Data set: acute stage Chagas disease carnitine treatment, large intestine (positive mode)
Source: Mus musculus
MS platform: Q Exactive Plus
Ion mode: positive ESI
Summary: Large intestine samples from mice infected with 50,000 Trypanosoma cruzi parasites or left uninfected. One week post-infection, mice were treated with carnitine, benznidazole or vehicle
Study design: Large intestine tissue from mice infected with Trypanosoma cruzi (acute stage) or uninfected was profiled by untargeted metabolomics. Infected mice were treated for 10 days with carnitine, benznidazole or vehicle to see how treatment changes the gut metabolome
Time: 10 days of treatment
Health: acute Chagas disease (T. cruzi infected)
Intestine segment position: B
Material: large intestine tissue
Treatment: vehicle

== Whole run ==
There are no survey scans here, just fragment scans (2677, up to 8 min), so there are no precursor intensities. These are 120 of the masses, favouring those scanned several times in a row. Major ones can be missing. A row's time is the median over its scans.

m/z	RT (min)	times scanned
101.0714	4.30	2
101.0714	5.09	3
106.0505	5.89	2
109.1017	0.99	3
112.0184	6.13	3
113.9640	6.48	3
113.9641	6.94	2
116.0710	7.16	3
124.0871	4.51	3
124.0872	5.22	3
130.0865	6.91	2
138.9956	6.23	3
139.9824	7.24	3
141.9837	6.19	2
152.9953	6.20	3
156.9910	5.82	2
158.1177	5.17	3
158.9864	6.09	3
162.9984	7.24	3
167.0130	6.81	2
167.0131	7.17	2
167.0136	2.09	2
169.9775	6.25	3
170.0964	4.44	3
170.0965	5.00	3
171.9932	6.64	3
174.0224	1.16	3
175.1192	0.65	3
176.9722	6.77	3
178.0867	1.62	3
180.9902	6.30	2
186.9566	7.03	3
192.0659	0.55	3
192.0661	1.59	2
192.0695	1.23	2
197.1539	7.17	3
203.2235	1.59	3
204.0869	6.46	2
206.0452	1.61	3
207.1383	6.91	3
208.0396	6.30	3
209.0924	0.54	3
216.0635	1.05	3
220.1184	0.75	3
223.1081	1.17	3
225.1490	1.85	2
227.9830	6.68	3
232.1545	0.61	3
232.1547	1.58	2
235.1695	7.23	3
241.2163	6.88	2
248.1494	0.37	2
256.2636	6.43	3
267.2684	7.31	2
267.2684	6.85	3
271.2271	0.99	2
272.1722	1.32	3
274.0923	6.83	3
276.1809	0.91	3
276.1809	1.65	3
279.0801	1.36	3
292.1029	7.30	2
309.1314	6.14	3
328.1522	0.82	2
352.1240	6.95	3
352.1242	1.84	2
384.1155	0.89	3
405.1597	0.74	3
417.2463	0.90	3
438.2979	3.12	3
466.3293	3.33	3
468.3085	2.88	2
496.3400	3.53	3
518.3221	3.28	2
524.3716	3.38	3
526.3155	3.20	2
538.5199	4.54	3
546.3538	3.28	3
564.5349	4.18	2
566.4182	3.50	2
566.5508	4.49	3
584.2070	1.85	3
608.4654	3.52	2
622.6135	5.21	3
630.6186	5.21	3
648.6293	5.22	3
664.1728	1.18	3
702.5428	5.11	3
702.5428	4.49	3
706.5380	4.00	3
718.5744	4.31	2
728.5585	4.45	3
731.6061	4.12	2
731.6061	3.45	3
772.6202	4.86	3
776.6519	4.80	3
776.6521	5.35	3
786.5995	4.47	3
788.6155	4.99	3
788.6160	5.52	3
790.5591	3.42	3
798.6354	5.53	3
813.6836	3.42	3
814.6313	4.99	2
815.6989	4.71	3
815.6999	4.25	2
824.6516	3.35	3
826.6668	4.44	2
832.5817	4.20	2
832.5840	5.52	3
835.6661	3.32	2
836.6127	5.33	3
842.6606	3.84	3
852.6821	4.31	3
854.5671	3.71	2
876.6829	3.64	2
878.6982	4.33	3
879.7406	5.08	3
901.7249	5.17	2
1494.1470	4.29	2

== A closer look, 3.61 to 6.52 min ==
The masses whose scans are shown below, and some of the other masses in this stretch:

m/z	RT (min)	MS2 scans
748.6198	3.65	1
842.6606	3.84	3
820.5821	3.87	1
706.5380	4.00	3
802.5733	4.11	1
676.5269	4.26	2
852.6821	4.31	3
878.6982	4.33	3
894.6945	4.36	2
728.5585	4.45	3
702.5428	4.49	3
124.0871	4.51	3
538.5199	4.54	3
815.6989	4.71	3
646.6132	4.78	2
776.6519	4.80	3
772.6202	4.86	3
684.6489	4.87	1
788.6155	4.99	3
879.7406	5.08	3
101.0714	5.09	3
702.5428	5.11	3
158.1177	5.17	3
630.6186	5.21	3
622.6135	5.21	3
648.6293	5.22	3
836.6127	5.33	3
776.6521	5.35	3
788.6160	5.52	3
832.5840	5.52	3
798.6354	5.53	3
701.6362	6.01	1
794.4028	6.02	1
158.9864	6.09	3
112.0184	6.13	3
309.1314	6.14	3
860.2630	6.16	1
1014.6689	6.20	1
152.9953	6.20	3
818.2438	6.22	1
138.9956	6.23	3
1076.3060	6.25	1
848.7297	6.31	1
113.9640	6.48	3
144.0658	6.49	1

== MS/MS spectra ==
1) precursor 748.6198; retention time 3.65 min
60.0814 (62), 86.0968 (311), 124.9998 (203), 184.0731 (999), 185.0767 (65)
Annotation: Level 3: PC O-34:0 | C42H86NO7P | [M+H]+.
Fragment ions:
- 184.0731 C5H15NO4P+
- 124.9998 C2H6O4P+
- 86.0968 C5H12N+
- 60.0814 C3H10N+

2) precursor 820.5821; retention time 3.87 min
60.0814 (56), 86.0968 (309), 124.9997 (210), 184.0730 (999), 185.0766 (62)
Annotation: The ion is C47H83NO8P+. Estimated probability 0.99. Class: Glycerophospholipids.
Fragment ions:
- 184.0730 C5H15NO4P+
- 124.9997 C2H6O4P+
- 86.0968 C5H12N+
- 60.0814 C3H10N+

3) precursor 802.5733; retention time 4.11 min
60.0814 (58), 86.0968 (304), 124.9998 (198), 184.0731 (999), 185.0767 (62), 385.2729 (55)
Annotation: Formula only (level 4): ion C47H81NO7P+; adduct uncertain.
Fragment ions:
- 184.0731 C5H15NO4P+
- 124.9998 C2H6O4P+
- 86.0968 C5H12N+
- 60.0814 C3H10N+

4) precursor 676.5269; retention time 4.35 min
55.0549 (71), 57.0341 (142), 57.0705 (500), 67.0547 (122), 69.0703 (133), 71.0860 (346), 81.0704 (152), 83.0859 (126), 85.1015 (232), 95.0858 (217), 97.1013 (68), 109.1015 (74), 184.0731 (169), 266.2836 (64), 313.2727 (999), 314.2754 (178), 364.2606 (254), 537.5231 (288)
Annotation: Likely formula C37H74NO7P ([M+H]+, ion C37H75NO7P+). Estimated probability 0.98. Class: Glycerophospholipids.
Fragment ions:
- 537.5231 C35H69O3+ (loss of C2H6NO4P)
- 364.2606 C18H39NO4P+
- 313.2727 C19H37O3+
- 266.2836 C18H36N+
- 184.0731 C5H15NO4P+
- 109.1015 C8H13+
- 97.1013 C7H13+
- 95.0858 C7H11+
- 85.1015 C6H13+
- 83.0859 C6H11+
- 81.0704 C6H9+
- 71.0860 C5H11+
- 69.0703 C5H9+
- 67.0547 C5H7+
- 57.0705 C4H9+
- 57.0341 C3H5O+
- 55.0549 C4H7+

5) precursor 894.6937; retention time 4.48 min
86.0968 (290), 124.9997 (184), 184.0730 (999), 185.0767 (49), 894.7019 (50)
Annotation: Likely formula C52H96NO8P ([M+H]+, ion C52H97NO8P+). Estimated probability 0.99. Class: Glycerophospholipids.
Fragment ions:
- 894.7019 C52H97NO8P+ (precursor)
- 184.0730 C5H15NO4P+
- 124.9997 C2H6O4P+
- 86.0968 C5H12N+

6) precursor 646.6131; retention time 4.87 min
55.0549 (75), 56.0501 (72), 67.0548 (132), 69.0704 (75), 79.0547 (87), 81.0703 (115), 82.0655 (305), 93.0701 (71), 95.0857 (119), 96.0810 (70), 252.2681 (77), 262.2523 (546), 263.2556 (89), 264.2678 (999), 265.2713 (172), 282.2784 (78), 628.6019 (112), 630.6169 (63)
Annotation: [M+H]+ of Cer 42:3;O2, C42H79NO3 (rule-based lipid annotation).
Fragment ions:
- 628.6019 C42H78NO2+ (loss of H2O)
- 282.2784 C18H36NO+
- 264.2678 C18H34N+
- 262.2523 C18H32N+
- 252.2681 C17H34N+
- 96.0810 C6H10N+
- 95.0857 C7H11+
- 93.0701 C7H9+
- 82.0655 C5H8N+
- 81.0703 C6H9+
- 79.0547 C6H7+
- 69.0704 C5H9+
- 67.0548 C5H7+
- 56.0501 C3H6N+
- 55.0549 C4H7+

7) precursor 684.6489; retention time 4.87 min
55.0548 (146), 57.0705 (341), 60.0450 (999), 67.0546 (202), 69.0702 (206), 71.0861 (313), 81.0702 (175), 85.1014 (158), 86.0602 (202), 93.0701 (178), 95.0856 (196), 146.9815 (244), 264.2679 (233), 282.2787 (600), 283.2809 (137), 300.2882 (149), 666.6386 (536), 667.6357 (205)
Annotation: Likely formula C42H85NO5 ([M+H]+, ion C42H86NO5+). Estimated probability 0.92. Class: Sphingolipids.
Fragment ions:
- 666.6386 C42H84NO4+ (loss of H2O)
- 282.2787 C18H36NO+
- 264.2679 C18H34N+
- 95.0856 C7H11+
- 93.0701 C7H9+
- 86.0602 C4H8NO+
- 85.1014 C6H13+
- 81.0702 C6H9+
- 71.0861 C5H11+
- 69.0702 C5H9+
- 67.0546 C5H7+
- 60.0450 C2H6NO+
- 57.0705 C4H9+
- 55.0548 C4H7+

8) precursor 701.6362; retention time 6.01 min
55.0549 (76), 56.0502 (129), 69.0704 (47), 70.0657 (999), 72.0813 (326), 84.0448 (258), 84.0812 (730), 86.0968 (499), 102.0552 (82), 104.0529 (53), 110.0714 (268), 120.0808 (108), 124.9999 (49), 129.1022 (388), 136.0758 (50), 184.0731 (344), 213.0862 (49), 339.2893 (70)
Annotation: By mass alone: 120.0808 C8H10N+, 110.0714 C5H8N3+, 102.0552 C4H8NO2+, 86.0968 C5H12N+, 84.0812 C5H10N+, 84.0448 C4H6NO+, 72.0813 C4H10N+, 70.0657 C4H8N+, 56.0502 C3H6N+, 55.0549 C4H7+. Often a marker: 110.0714 (histidine immonium), 84.0812 (lysine or pipecolate immonium), 84.0448 (glutamate or glutamine fragment); isomers are possible.

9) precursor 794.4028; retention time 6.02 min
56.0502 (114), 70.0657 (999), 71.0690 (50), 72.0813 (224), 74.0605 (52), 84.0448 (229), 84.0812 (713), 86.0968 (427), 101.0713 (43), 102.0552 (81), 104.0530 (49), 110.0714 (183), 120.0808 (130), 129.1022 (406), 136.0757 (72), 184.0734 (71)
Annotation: By mass alone: 120.0808 C8H10N+, 110.0714 C5H8N3+, 102.0552 C4H8NO2+, 86.0968 C5H12N+, 84.0812 C5H10N+, 84.0448 C4H6NO+, 74.0605 C3H8NO+, 72.0813 C4H10N+, 70.0657 C4H8N+, 56.0502 C3H6N+. Often a marker: 110.0714 (histidine immonium), 84.0812 (lysine or pipecolate immonium), 84.0448 (glutamate or glutamine fragment); isomers are possible.

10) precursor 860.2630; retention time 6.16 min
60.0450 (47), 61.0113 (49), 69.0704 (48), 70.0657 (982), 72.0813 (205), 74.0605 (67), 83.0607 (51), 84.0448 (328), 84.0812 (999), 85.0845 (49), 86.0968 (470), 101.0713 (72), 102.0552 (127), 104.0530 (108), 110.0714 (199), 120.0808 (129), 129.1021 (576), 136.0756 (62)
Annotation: By mass alone: 120.0808 C8H10N+, 110.0714 C5H8N3+, 102.0552 C4H8NO2+, 101.0713 C4H9N2O+, 86.0968 C5H12N+, 84.0812 C5H10N+, 84.0448 C4H6NO+, 83.0607 C4H7N2+, 74.0605 C3H8NO+, 72.0813 C4H10N+, 70.0657 C4H8N+. Often a marker: 110.0714 (histidine immonium), 86.0968 (leucine or isoleucine immonium), 84.0812 (lysine or pipecolate immonium); isomers are possible.

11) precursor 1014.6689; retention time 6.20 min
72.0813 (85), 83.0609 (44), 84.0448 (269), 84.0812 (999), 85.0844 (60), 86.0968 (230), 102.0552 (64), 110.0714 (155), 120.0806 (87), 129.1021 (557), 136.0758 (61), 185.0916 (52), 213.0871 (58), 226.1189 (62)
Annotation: By mass alone: 120.0806 C8H10N+, 110.0714 C5H8N3+, 102.0552 C4H8NO2+, 86.0968 C5H12N+, 84.0812 C5H10N+, 84.0448 C4H6NO+, 72.0813 C4H10N+. Often a marker: 110.0714 (histidine immonium), 86.0968 (leucine or isoleucine immonium), 84.0812 (lysine or pipecolate immonium); isomers are possible.

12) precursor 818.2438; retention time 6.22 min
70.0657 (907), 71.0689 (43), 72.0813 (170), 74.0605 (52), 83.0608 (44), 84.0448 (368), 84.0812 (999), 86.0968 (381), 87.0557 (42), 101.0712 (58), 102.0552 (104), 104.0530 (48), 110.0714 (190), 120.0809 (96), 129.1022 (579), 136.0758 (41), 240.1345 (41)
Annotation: By mass alone: 120.0809 C8H10N+, 110.0714 C5H8N3+, 102.0552 C4H8NO2+, 101.0712 C4H9N2O+, 86.0968 C5H12N+, 84.0812 C5H10N+, 84.0448 C4H6NO+, 74.0605 C3H8NO+, 72.0813 C4H10N+, 70.0657 C4H8N+. Often a marker: 110.0714 (histidine immonium), 84.0812 (lysine or pipecolate immonium), 84.0448 (glutamate or glutamine fragment); isomers are possible.

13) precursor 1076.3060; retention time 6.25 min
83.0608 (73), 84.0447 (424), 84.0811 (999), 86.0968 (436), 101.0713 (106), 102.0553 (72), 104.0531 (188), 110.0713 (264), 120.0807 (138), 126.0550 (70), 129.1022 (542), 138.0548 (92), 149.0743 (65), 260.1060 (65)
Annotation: By mass alone: 120.0807 C8H10N+, 110.0713 C5H8N3+, 102.0553 C4H8NO2+, 101.0713 C4H9N2O+, 86.0968 C5H12N+, 84.0811 C5H10N+, 84.0447 C4H6NO+, 83.0608 C4H7N2+. Often a marker: 110.0713 (histidine immonium), 86.0968 (leucine or isoleucine immonium), 84.0811 (lysine or pipecolate immonium); isomers are possible.

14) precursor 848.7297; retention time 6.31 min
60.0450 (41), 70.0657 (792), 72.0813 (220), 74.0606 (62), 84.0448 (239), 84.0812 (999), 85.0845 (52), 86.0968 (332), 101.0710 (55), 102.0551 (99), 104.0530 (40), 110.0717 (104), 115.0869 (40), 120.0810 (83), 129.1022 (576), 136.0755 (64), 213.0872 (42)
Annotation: By mass alone: 120.0810 C8H10N+, 102.0551 C4H8NO2+, 101.0710 C4H9N2O+, 86.0968 C5H12N+, 84.0812 C5H10N+, 84.0448 C4H6NO+, 74.0606 C3H8NO+, 72.0813 C4H10N+, 70.0657 C4H8N+. Often a marker: 86.0968 (leucine or isoleucine immonium), 84.0812 (lysine or pipecolate immonium), 84.0448 (glutamate or glutamine fragment); isomers are possible.

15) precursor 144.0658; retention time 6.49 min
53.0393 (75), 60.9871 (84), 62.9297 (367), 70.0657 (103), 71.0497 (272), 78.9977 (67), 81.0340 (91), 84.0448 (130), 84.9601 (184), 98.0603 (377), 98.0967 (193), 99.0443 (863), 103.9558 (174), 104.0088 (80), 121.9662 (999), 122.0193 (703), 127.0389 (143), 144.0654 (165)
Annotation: Ion formula probably C6H10NO3+. Another ion of the same compound would help confirm this.

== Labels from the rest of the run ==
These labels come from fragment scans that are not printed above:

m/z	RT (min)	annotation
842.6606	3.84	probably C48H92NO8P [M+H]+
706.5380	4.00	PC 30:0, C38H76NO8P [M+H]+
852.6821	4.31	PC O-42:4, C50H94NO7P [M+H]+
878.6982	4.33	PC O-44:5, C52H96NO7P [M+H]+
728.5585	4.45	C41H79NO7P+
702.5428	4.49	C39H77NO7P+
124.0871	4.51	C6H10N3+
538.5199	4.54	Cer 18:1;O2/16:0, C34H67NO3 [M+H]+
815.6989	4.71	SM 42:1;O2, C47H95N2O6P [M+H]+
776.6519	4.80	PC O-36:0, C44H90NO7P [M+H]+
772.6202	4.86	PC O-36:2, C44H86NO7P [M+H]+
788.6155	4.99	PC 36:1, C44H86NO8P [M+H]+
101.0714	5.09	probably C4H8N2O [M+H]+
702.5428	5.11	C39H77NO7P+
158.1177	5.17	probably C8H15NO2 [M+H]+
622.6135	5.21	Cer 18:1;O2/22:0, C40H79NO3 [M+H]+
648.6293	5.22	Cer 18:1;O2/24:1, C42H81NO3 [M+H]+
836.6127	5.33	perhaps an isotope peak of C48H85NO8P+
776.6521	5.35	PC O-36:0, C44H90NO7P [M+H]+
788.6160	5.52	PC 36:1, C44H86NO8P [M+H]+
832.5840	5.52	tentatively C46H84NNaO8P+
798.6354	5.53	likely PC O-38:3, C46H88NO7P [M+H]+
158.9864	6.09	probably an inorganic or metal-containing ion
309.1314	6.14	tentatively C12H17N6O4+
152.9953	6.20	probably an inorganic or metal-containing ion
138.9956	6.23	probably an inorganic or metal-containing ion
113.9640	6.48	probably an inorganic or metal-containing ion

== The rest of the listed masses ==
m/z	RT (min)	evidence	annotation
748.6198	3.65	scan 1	PC O-34:0, C42H86NO7P [M+H]+
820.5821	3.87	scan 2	C47H83NO8P+
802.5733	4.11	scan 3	C47H81NO7P+
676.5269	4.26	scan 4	probably C37H74NO7P [M+H]+
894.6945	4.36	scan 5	probably C52H96NO8P [M+H]+
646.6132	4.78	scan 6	Cer 42:3;O2, C42H79NO3 [M+H]+
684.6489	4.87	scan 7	probably C42H85NO5 [M+H]+
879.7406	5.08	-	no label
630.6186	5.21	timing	probably [M+H-H2O]+ of the molecule that gives 648.6293 (Cer 18:1;O2/24:1)
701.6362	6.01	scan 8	no label
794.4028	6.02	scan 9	no label
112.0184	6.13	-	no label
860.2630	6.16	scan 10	no label
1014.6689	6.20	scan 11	no label
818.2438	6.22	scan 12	no label
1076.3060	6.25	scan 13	no label
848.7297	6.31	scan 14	no label
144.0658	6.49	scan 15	tentatively C6H10NO3+

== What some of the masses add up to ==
- At 5.22 min, 2 masses probably come from one molecule, Cer 18:1;O2/24:1 (C42H81NO3): 648.6293 [M+H]+ and 630.6186 [M+H-H2O]+.